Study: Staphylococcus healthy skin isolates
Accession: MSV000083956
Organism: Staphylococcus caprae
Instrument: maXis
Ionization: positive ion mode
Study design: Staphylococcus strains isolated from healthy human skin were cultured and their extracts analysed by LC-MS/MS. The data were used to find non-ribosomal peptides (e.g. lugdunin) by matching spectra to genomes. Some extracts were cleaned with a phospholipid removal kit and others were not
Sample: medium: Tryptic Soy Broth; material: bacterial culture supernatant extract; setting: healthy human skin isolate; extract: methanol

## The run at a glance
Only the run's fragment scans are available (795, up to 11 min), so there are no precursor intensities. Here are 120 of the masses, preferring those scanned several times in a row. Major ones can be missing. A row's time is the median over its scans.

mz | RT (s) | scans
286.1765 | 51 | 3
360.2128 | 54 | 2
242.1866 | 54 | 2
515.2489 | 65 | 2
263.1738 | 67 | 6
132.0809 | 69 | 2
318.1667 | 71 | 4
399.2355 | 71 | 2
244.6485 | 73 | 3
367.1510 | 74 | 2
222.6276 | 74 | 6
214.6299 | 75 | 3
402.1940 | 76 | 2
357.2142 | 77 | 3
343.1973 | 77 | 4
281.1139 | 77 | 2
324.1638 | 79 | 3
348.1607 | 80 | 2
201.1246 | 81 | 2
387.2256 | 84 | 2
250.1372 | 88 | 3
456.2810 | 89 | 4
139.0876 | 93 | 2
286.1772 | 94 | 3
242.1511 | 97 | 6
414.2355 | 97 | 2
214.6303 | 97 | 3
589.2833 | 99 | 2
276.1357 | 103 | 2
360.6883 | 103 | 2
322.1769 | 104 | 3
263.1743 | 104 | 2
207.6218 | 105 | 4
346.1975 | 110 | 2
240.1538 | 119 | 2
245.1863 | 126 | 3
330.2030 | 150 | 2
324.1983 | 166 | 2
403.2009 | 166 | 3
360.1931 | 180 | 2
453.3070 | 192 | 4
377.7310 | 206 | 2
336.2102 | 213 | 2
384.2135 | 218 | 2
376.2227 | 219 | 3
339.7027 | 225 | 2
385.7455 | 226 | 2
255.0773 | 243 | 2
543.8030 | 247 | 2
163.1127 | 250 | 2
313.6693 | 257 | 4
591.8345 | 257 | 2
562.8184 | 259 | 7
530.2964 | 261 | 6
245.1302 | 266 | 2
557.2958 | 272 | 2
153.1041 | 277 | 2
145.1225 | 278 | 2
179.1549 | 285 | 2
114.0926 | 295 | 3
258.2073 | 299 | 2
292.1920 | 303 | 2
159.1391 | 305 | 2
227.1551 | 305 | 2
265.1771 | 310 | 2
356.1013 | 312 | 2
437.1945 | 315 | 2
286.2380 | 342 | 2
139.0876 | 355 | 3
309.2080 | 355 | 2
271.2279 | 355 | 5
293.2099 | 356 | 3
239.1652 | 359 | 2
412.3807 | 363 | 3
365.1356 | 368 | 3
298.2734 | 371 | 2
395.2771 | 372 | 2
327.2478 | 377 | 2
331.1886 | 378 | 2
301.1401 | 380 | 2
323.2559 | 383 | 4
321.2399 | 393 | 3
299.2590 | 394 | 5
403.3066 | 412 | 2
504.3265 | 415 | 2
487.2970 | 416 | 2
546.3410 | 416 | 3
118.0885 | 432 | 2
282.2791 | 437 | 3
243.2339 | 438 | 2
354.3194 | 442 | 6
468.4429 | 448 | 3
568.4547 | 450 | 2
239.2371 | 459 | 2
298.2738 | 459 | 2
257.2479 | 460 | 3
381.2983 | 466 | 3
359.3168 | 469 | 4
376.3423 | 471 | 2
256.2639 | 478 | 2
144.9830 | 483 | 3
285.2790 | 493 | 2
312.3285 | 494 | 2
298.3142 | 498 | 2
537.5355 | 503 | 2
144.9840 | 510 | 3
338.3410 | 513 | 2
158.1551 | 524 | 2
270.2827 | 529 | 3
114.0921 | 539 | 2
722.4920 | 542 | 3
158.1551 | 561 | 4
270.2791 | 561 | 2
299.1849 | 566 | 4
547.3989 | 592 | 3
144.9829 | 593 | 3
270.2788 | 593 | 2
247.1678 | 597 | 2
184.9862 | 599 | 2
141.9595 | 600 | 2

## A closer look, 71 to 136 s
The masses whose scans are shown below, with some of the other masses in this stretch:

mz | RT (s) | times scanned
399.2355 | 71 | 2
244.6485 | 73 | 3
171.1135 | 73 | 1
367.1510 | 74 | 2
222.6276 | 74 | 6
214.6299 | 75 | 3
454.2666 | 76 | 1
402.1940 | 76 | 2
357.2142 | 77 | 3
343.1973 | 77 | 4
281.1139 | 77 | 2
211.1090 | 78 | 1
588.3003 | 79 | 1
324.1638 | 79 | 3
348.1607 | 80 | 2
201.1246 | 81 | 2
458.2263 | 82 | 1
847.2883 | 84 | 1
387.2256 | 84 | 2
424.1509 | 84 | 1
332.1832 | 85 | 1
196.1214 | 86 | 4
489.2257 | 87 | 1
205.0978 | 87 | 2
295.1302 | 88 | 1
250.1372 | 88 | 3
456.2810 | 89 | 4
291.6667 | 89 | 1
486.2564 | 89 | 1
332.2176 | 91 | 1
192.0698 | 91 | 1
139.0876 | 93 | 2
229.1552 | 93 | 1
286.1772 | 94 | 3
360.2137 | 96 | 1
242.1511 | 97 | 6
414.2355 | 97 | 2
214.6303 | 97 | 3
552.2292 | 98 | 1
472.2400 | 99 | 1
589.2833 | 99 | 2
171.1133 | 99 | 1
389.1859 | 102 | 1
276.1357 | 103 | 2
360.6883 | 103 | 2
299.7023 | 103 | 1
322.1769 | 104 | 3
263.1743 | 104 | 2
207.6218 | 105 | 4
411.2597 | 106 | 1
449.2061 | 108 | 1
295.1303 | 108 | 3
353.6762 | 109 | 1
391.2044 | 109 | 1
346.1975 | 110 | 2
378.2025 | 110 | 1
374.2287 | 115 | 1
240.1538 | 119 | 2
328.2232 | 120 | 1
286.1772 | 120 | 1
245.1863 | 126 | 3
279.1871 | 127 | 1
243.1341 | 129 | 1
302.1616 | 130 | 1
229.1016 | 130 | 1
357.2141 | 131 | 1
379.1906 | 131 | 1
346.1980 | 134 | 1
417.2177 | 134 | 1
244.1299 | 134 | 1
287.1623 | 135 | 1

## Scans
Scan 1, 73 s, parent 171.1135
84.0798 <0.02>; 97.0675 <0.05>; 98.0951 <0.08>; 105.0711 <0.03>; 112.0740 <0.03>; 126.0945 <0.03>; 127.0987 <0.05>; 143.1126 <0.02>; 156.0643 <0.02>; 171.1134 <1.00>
Best ion formula, uncertain: C8H15N2O2+. Possibly formed in the source.
Peak assignments:
- 84.0798: C5H10N+ loss of C3H5NO2
- 98.0951: C6H12N+ loss of C2H3NO2
- 112.0740: C6H10NO+ loss of C2H5NO
- 171.1134: precursor

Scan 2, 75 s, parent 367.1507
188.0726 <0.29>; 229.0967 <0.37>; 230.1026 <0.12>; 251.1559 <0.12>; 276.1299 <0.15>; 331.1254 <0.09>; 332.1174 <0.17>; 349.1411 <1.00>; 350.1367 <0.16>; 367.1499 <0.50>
C17H23N2O7+; most likely C17H22N2O7 as [M+H]+. No structure assigned. A better scan would help confirm this.
Peak assignments:
- 188.0726: C11H10NO2+
- 229.0967: C13H13N2O2+
- 331.1254: C17H19N2O5+ loss of 2 H2O
- 349.1411: C17H21N2O6+ loss of H2O
- 367.1499: precursor

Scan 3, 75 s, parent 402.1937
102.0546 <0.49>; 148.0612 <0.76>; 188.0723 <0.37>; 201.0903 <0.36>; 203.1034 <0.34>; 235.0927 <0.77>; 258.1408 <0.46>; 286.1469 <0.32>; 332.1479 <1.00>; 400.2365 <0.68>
Low-mass fragments fit 102.0546 C4H8NO2+. Formula: undetermined. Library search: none.

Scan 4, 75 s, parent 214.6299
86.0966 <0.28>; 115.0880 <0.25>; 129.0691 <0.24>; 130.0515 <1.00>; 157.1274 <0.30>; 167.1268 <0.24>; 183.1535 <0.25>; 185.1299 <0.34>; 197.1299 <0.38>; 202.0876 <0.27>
Formula: undetermined. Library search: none.

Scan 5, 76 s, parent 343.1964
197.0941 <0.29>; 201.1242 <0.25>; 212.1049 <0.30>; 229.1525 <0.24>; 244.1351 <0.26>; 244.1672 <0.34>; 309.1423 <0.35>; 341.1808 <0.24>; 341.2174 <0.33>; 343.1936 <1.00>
Best ion formula, uncertain: C15H27N4O5+. A better scan would help confirm this.
Peak assignments:
- 201.1242: C9H17N2O3+
- 229.1525: C11H21N2O3+
- 244.1672: C11H22N3O3+ loss of C4H5NO2
- 343.1936: precursor

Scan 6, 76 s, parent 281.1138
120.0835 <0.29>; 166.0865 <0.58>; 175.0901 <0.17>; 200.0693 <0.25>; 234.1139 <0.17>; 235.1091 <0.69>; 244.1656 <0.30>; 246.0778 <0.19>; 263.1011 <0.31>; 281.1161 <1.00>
[M+H]+ of C13H16N2O5; a weak lead is Asp-Phe, NC(CC(=O)O)C(=O)NC(Cc1ccccc1)C(=O)O or something close to it.
Peak assignments:
- 166.0865: C9H12NO2+
- 200.0693: C12H10NO2+
- 235.1091: C12H15N2O3+ loss of CH2O2
- 246.0778: C13H12NO4+ loss of H2O + NH3
- 263.1011: C13H15N2O4+ loss of H2O
- 281.1161: precursor

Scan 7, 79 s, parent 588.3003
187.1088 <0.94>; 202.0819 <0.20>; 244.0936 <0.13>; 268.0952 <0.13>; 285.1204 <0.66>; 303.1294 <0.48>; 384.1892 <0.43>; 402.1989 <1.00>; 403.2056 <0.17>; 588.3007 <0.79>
Best ion formula, uncertain: C24H42N7O10+.
Peak assignments:
- 187.1088: C8H15N2O3+
- 588.3007: precursor

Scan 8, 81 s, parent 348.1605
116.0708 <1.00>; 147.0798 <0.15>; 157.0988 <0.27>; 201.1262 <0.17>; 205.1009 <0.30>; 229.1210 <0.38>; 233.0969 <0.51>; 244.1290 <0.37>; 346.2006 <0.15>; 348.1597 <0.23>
Best ion formula, uncertain: C14H26N3O5S+.
Possible structures for C14H25N3O5S [M+H]+ (probability):
- Thr-Met-Pro, CSCCC(NC(=O)C(N)C(C)O)C(=O)N1CCCC1C(=O)O 14%
- none of these 86%
Peak assignments:
- 116.0708: C5H10NO2+
- 147.0798: C10H11O+
- 157.0988: C7H13N2O2+
- 205.1009: C8H17N2O2S+
- 233.0969: C9H17N2O3S+
- 244.1290: C10H18N3O4+
- 348.1597: precursor

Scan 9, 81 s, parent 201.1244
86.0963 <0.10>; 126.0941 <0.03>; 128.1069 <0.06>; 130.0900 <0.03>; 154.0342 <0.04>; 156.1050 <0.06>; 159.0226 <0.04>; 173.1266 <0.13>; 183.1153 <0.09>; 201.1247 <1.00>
Tentatively CC(C)CC1N=C(O)C(CO)N=C1O (C9H16N2O3, [M+H]+).

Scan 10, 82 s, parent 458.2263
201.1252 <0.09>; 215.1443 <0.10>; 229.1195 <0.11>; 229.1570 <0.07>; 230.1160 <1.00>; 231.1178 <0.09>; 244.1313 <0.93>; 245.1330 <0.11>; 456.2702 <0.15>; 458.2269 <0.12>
C19H32N5O8+; most likely C19H31N5O8 as [M+H]+. No structure assigned.
Possible structures for C19H31N5O8 [M+H]+ (probability):
- CC(C)C(NC(=O)C(N)CCC(=O)O)C(=O)N1CCCC1C(=O)NC(CC(N)=O)C(=O)O (in silico) 16%
- none of these 84%
Peak assignments:
- 215.1443: C15H19O+
- 230.1160: C14H16NO2+
- 458.2269: precursor

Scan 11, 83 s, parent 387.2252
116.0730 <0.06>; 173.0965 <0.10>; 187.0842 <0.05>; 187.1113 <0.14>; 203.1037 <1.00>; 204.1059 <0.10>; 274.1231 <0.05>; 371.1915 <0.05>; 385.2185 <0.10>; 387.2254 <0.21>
C17H31N4O6+; most likely C17H30N4O6 as [M+H]+. No structure assigned. A better scan would help confirm this.
Peak assignments:
- 173.0965: C12H13O+
- 187.1113: C13H15O+
- 203.1037: C8H15N2O4+
- 371.1915: C16H27N4O6+ loss of CH4

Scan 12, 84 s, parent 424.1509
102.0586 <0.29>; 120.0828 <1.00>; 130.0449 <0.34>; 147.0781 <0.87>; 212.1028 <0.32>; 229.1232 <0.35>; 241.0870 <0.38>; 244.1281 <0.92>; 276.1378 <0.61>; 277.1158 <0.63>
Formula: undetermined. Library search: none.

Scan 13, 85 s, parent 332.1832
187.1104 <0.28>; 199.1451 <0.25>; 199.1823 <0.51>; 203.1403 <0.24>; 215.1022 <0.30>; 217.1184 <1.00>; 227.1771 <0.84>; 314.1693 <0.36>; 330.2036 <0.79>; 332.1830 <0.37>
Neutral losses: C5H7NO3 to 203.1403. Formula: undetermined. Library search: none.

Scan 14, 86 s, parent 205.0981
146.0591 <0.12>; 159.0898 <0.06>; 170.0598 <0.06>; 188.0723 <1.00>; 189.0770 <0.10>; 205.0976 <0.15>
Level 2: Tryptophan | C11H12N2O2 | [M+H]+ | NC(Cc1c[nH]c2ccccc12)C(=O)O The spectrum does not separate it from O=C(O)CNCc1c[nH]c2ccccc12.
Peak assignments:
- 146.0591: C9H8NO+ loss of C2H5NO
- 159.0898: C10H11N2+ loss of CH2O2
- 170.0598: C11H8NO+ loss of H2O + NH3
- 188.0723: C11H10NO2+ loss of NH3
- 205.0976: precursor

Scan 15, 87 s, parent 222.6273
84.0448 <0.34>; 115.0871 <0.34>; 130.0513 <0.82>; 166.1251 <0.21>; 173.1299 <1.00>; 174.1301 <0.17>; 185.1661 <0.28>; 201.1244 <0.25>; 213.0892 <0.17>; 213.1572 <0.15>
Formula: undetermined. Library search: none.

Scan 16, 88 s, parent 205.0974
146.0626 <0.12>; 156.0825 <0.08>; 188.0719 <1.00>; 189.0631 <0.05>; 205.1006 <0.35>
Likely Tryptophan, NC(Cc1c[nH]c2ccccc12)C(=O)O (C11H12N2O2, [M+H]+).
Possible structures for C11H12N2O2 [M+H]+ (probability):
- Tryptophan, NC(Cc1c[nH]c2ccccc12)C(=O)O 78%
- 2-(1H-indol-3-ylmethylamino)acetic acid, O=C(O)CNCc1c[nH]c2ccccc12 3%
- none of these 19%
Peak assignments:
- 188.0719: C11H10NO2+ loss of NH3

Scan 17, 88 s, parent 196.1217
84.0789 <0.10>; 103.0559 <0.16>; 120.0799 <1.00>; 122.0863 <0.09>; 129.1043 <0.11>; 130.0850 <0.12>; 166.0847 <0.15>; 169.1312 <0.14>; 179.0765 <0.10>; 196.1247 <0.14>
Formula: undetermined. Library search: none.

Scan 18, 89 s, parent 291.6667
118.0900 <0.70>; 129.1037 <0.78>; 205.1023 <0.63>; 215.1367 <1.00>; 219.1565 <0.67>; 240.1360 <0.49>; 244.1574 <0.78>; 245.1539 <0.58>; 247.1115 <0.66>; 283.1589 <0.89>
Formula: undetermined. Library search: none.

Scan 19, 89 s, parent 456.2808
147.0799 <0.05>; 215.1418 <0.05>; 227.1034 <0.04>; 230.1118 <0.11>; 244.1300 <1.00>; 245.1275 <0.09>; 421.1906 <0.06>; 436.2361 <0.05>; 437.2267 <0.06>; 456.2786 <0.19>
Best ion formula, uncertain: C21H38N5O6+. A better scan would help confirm this.
Peak assignments:
- 147.0799: C10H11O+
- 215.1418: C15H19O+
- 227.1034: C10H15N2O4+
- 245.1275: C14H17N2O2+
- 456.2786: precursor

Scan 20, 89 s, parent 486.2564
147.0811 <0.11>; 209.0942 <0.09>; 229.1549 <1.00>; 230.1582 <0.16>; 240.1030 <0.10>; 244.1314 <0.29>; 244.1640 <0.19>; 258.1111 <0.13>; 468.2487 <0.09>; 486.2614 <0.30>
Ranked ion formulas (unconfirmed): C26H36N3O6+, score 0.12. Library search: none.

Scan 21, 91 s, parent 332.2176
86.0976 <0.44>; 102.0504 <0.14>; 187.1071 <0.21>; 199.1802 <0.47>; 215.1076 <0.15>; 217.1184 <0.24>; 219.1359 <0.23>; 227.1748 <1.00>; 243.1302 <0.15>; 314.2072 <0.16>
Best ion formula, uncertain: C15H30N3O5+.
Possible structures for C15H29N3O5 [M+H]+ (probability):
- Leu-Leu-Ser, CC(C)CC(N)C(=O)NC(CC(C)C)C(=O)NC(CO)C(=O)O 21%
- Ile-Leu-Ser, CCC(C)C(N)C(=O)NC(CC(C)C)C(=O)NC(CO)C(=O)O 11%
- Leu-Ile-Ser, CCC(C)C(NC(=O)C(N)CC(C)C)C(=O)NC(CO)C(=O)O 6%
- Ile-Ile-Ser, CCC(C)C(N)C(=O)NC(C(=O)NC(CO)C(=O)O)C(C)CC 6%
- none of these 56%
Peak assignments:
- 86.0976: C5H12N+
- 187.1071: C8H15N2O3+
- 199.1802: C11H23N2O+
- 217.1184: C9H17N2O4+
- 227.1748: C12H23N2O2+
- 314.2072: C15H28N3O4+ loss of H2O

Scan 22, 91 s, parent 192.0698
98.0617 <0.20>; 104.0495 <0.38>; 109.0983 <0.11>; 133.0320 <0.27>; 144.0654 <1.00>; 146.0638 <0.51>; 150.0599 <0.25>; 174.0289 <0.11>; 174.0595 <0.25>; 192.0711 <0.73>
[M+H]+ of C7H13NO3S. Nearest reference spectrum N-acetyl-dl-methionine, CSCCC(N=C(C)O)C(=O)O; the fit is partial, so an isomer is as likely. Could also be CCCC(=O)NC(CS)C(=O)O.
Peak assignments:
- 98.0617: C5H8NO+ loss of C2H6O2S
- 104.0495: C7H6N+
- 133.0320: C5H9O2S+ loss of C2H5NO
- 144.0654: C6H10NO3+ loss of CH4S
- 146.0638: C6H12NOS+ loss of CH2O2
- 150.0599: C5H12NO2S+ loss of C2H2O
- 174.0595: C7H12NO2S+ loss of H2O

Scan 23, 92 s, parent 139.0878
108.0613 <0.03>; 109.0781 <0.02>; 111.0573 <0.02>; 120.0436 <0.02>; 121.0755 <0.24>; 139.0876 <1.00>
C7H11N2O+; most likely C7H10N2O as [M+H]+. No structure assigned. A better scan would help confirm this.
Possible structures for C7H10N2O [M+H]+ (probability):
- 2-(3-methylpyrazin-2-yl)ethanol, Cc1nccnc1CCO 27%
- 2-(6-methylpyrazin-2-yl)ethanol, Cc1cncc(CCO)n1 19%
- 2-(5-methylpyrazin-2-yl)ethanol, Cc1cnc(CCO)cn1 4%
- 3-(2-methyl-1H-imidazol-5-yl)prop-2-en-1-ol, Cc1ncc(C=CCO)[nH]1 3%
- none of these 47%
Peak assignments:
- 121.0755: C7H9N2+ loss of H2O
- 139.0876: precursor

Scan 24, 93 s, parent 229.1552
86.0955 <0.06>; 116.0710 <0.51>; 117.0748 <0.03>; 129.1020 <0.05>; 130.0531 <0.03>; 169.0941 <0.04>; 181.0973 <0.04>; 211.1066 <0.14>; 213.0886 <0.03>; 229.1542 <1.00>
C11H21N2O3+; most likely C11H20N2O3 as [M+H]+. No structure assigned.
Peak assignments:
- 86.0955: C5H12N+
- 116.0710: C5H10NO2+
- 129.1020: C6H13N2O+
- 181.0973: C9H13N2O2+
- 229.1542: precursor

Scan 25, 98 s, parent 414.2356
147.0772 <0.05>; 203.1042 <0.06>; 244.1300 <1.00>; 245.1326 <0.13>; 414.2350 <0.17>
C18H32N5O6+; most likely C18H31N5O6 as [M+H]+. No structure assigned.
Possible structures for C18H31N5O6 [M+H]+ (probability):
- CC(N)C(=O)NC(C(=O)N1CCCC1C(=O)NC(CCC(N)=O)C(=O)O)C(C)C (in silico) 6%
- CCC(C)C(NC(=O)CN)C(=O)N1CCCC1C(=O)NC(CCC(N)=O)C(=O)O (in silico) 6%
- CC(C)CC(NC(=O)CN)C(=O)N1CCCC1C(=O)NC(CCC(N)=O)C(=O)O (in silico) 4%
- none of these 84%
Peak assignments:
- 147.0772: C5H11N2O3+
- 414.2350: precursor

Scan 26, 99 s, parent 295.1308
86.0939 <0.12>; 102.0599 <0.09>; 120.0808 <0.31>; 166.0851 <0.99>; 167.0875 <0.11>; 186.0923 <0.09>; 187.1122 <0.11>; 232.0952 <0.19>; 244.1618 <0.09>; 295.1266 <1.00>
Tentatively Glutamylphenylalanine, NC(CCC(=O)NC(Cc1ccccc1)C(=O)O)C(=O)O (C14H18N2O5, [M+H]+). Class: Carboxylic acids and derivatives.
Possible structures for C14H18N2O5 [M+H]+ (probability):
- Glutamylphenylalanine, NC(CCC(=O)NC(Cc1ccccc1)C(=O)O)C(=O)O 58%
- none of these 42%
Peak assignments:
- 120.0808: C8H10N+
- 166.0851: C9H12NO2+
- 186.0923: C12H12NO+
- 187.1122: C13H15O+
- 232.0952: C13H14NO3+ loss of CH5NO2

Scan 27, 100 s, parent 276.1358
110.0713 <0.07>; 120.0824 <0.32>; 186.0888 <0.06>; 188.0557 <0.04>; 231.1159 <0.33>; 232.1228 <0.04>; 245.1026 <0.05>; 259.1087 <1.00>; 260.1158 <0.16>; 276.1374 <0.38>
[M+H]+ of C14H17N3O3; a weak lead is Cyclo(S-Phe-S-Gln), NC(=O)CCC1NC(=O)C(Cc2ccccc2)NC1=O or something close to it.
Peak assignments:
- 110.0713: C5H8N3+
- 120.0824: C8H10N+
- 186.0888: C7H12N3O3+ loss of C7H6
- 259.1087: C14H15N2O3+ loss of NH3

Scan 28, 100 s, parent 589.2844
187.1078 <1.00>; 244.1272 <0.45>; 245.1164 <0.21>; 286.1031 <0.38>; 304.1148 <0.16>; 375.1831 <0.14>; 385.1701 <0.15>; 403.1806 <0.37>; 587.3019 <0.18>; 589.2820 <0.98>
C24H41N6O11+; most likely C24H40N6O11 as [M+H]+. No structure assigned. A better scan would help confirm this.
Peak assignments:
- 187.1078: C8H15N2O3+
- 286.1031: C11H16N3O6+
- 589.2820: precursor

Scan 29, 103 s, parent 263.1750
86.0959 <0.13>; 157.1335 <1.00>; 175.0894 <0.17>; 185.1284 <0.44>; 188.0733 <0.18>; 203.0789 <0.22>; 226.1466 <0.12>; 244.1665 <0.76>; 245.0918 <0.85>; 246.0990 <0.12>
Neutral losses: C6H6 to 185.1284. Low-mass fragments fit 86.0959 C5H12N+. Formula: undetermined. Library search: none.

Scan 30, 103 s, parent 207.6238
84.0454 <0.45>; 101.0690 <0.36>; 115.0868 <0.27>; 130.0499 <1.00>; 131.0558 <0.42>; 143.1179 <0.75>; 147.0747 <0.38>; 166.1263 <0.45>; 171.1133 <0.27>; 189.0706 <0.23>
Formula: undetermined. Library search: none.

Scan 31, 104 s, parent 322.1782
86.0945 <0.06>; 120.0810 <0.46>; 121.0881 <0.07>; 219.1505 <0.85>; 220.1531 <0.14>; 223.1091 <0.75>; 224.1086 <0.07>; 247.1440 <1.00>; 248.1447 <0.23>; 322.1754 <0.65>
Likely Val-Phe-Gly, CC(C)C(N)C(=O)NC(Cc1ccccc1)C(=O)NCC(=O)O or a close isomer (C16H23N3O4, [M+H]+).
Peak assignments:
- 86.0945: C5H12N+
- 120.0810: C8H10N+
- 219.1505: C13H19N2O+
- 223.1091: C11H15N2O3+ loss of C5H9NO
- 224.1086: C15H14NO+
- 247.1440: C14H19N2O2+ loss of C2H5NO2
- 322.1754: precursor

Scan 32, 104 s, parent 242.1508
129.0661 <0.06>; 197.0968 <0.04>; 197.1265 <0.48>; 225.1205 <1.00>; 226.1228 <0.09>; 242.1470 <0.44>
Likely CC(C)CC1NC(=O)C(CCC(N)=O)NC1=O or a close isomer (C11H19N3O3, [M+H]+).
Peak assignments:
- 129.0661: C5H9N2O2+
- 197.1265: C10H17N2O2+ loss of CH3NO
- 225.1205: C11H17N2O3+ loss of NH3
- 242.1470: precursor

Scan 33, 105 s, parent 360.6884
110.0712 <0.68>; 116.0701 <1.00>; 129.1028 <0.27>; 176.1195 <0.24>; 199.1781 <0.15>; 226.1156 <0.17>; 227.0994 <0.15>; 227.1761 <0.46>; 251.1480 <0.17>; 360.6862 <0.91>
Low-mass fragments fit 116.0701 C5H10NO2+. Formula: undetermined. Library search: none.

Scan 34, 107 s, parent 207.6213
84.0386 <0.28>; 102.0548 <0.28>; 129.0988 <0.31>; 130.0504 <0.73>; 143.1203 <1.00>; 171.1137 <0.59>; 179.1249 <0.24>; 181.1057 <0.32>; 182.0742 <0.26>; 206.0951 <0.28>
Formula: undetermined. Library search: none.

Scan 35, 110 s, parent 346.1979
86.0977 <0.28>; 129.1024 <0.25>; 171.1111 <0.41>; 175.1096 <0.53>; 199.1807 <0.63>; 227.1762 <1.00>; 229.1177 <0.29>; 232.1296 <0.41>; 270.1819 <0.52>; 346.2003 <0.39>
C15H28N3O6+; most likely C15H27N3O6 as [M+H]+. No structure assigned. A better scan would help confirm this.
Possible structures for C15H27N3O6 [M+H]+ (probability):
- Glu-Val-Val, CC(C)C(NC(=O)C(NC(=O)C(N)CCC(=O)O)C(C)C)C(=O)O 33%
- Val-Glu-Val, CC(C)C(N)C(=O)NC(CCC(=O)O)C(=O)NC(C(=O)O)C(C)C 3%
- none of these 64%
Peak assignments:
- 86.0977: C5H12N+
- 129.1024: C6H13N2O+
- 171.1111: C8H15N2O2+
- 199.1807: C11H23N2O+
- 227.1762: C12H23N2O2+
- 229.1177: C10H17N2O4+
- 232.1296: C9H18N3O4+
- 270.1819: C13H24N3O3+ loss of C2H4O3
- 346.2003: precursor

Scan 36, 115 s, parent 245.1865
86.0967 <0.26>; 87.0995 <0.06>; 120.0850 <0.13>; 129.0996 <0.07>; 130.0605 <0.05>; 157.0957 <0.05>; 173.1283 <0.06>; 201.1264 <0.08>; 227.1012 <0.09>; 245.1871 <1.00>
Composition C12H25N2O3+; not identified further. A better scan would help confirm this.

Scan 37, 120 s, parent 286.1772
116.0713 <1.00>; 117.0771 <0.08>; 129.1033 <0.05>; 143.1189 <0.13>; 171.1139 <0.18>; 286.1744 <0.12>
C13H24N3O4+; most likely C13H23N3O4 as [M+H]+. No structure assigned.
Possible structures for C13H23N3O4 [M+H]+ (probability):
- Gly-Leu-Pro, CC(C)CC(NC(=O)CN)C(=O)N1CCCC1C(=O)O 26%
- Gly-Ile-Pro, CCC(C)C(NC(=O)CN)C(=O)N1CCCC1C(=O)O 11%
- CC(C)CC(N)C(=O)NCC(=O)N1CCCC1C(=O)O 5%
- none of these 58%
Peak assignments:
- 116.0713: C5H10NO2+
- 129.1033: C6H13N2O+
- 143.1189: C7H15N2O+
- 171.1139: C8H15N2O2+
- 286.1744: precursor

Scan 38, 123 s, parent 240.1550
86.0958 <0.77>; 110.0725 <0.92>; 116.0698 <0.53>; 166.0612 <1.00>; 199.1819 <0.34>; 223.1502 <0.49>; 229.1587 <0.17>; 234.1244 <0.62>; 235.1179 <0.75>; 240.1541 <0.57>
Low-mass fragments fit 116.0698 C5H10NO2+, 86.0958 C5H12N+. Commonly read as 86.0958 (leucine or isoleucine immonium), though other structures fit. Formula: undetermined. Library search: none.

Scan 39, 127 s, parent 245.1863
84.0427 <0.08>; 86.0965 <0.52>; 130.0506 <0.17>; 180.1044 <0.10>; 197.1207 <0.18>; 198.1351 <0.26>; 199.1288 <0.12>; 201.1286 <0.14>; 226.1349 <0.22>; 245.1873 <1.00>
Best ion formula, uncertain: C12H25N2O3+. A better scan would help confirm this.

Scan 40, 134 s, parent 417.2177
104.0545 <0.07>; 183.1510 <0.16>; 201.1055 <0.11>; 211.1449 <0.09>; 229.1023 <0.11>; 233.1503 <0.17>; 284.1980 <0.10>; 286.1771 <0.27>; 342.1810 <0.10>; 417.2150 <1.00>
C18H33N4O5S+; most likely C18H32N4O5S as [M+H]+. No structure assigned. Class: Polypeptides.
Peak assignments:
- 104.0545: C4H10NS+
- 183.1510: C10H19N2O+
- 201.1055: C9H17N2OS+
- 211.1449: C11H19N2O2+
- 233.1503: C10H21N2O4+
- 284.1980: C14H26N3O3+
- 286.1771: C13H24N3O4+
- 342.1810: C16H28N3O3S+ loss of C2H5NO2
- 417.2150: precursor

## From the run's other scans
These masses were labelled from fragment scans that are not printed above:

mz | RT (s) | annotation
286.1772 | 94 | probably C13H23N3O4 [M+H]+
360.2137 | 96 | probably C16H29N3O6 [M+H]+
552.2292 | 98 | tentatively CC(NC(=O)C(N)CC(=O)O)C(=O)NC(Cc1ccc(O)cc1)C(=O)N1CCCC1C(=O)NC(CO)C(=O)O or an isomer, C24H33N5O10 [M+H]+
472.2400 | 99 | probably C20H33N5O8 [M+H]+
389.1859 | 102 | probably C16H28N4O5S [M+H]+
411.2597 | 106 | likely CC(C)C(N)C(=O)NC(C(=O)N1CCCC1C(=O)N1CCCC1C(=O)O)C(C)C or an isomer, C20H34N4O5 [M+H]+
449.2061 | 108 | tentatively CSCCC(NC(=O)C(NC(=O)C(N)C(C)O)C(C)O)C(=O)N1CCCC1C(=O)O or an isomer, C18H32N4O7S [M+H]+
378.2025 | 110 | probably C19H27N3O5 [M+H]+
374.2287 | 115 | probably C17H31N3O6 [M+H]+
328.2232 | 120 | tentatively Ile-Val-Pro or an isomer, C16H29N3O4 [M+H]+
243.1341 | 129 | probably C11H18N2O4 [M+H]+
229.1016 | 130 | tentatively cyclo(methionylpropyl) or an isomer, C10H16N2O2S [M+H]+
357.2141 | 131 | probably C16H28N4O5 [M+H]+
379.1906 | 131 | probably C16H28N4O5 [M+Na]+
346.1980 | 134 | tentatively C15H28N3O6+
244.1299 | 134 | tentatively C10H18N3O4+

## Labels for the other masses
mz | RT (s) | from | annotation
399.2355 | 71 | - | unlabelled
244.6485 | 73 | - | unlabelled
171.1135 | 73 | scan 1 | tentatively C8H15N2O2+
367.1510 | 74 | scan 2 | probably C17H22N2O7 [M+H]+
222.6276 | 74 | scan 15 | unlabelled
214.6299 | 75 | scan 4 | unlabelled
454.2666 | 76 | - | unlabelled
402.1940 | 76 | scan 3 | unlabelled
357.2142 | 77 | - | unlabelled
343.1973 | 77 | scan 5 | tentatively C15H27N4O5+
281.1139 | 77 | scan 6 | tentatively Asp-Phe or an isomer, C13H16N2O5 [M+H]+
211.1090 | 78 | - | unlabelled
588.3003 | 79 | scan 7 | tentatively C24H42N7O10+
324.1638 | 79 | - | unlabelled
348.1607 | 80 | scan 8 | tentatively C14H26N3O5S+
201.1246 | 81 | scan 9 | tentatively CC(C)CC1N=C(O)C(CO)N=C1O, C9H16N2O3 [M+H]+
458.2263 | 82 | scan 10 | probably C19H31N5O8 [M+H]+
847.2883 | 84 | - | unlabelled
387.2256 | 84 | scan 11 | probably C17H30N4O6 [M+H]+
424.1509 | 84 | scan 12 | unlabelled
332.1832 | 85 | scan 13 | unlabelled
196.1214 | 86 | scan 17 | unlabelled
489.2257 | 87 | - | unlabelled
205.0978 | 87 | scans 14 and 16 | putatively Tryptophan or an isomer, C11H12N2O2 [M+H]+
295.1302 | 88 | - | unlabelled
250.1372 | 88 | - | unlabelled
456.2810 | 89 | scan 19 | tentatively C21H38N5O6+
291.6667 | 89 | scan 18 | unlabelled
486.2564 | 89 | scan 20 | unlabelled
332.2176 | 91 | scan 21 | tentatively C15H30N3O5+
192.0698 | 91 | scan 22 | tentatively N-acetyl-dl-methionine or an isomer, C7H13NO3S [M+H]+
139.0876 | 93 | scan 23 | probably C7H10N2O [M+H]+
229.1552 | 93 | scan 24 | probably C11H20N2O3 [M+H]+
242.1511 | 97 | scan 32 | likely CC(C)CC1NC(=O)C(CCC(N)=O)NC1=O or an isomer, C11H19N3O3 [M+H]+
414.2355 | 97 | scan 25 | probably C18H31N5O6 [M+H]+
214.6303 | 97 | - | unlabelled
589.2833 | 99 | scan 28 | probably C24H40N6O11 [M+H]+
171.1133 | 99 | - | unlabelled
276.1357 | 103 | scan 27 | tentatively Cyclo(S-Phe-S-Gln) or an isomer, C14H17N3O3 [M+H]+
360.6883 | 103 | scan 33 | unlabelled
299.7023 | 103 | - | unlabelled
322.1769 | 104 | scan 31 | likely Val-Phe-Gly or an isomer, C16H23N3O4 [M+H]+
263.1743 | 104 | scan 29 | unlabelled
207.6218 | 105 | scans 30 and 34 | unlabelled
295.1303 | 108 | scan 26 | tentatively Glutamylphenylalanine, C14H18N2O5 [M+H]+
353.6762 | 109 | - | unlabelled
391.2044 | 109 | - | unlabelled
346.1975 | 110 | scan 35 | probably C15H27N3O6 [M+H]+
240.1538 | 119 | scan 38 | unlabelled
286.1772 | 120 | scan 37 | probably C13H23N3O4 [M+H]+
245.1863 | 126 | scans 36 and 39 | probably C12H25N2O3+
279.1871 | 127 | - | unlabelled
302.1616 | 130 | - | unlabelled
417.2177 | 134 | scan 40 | probably C18H32N4O5S [M+H]+
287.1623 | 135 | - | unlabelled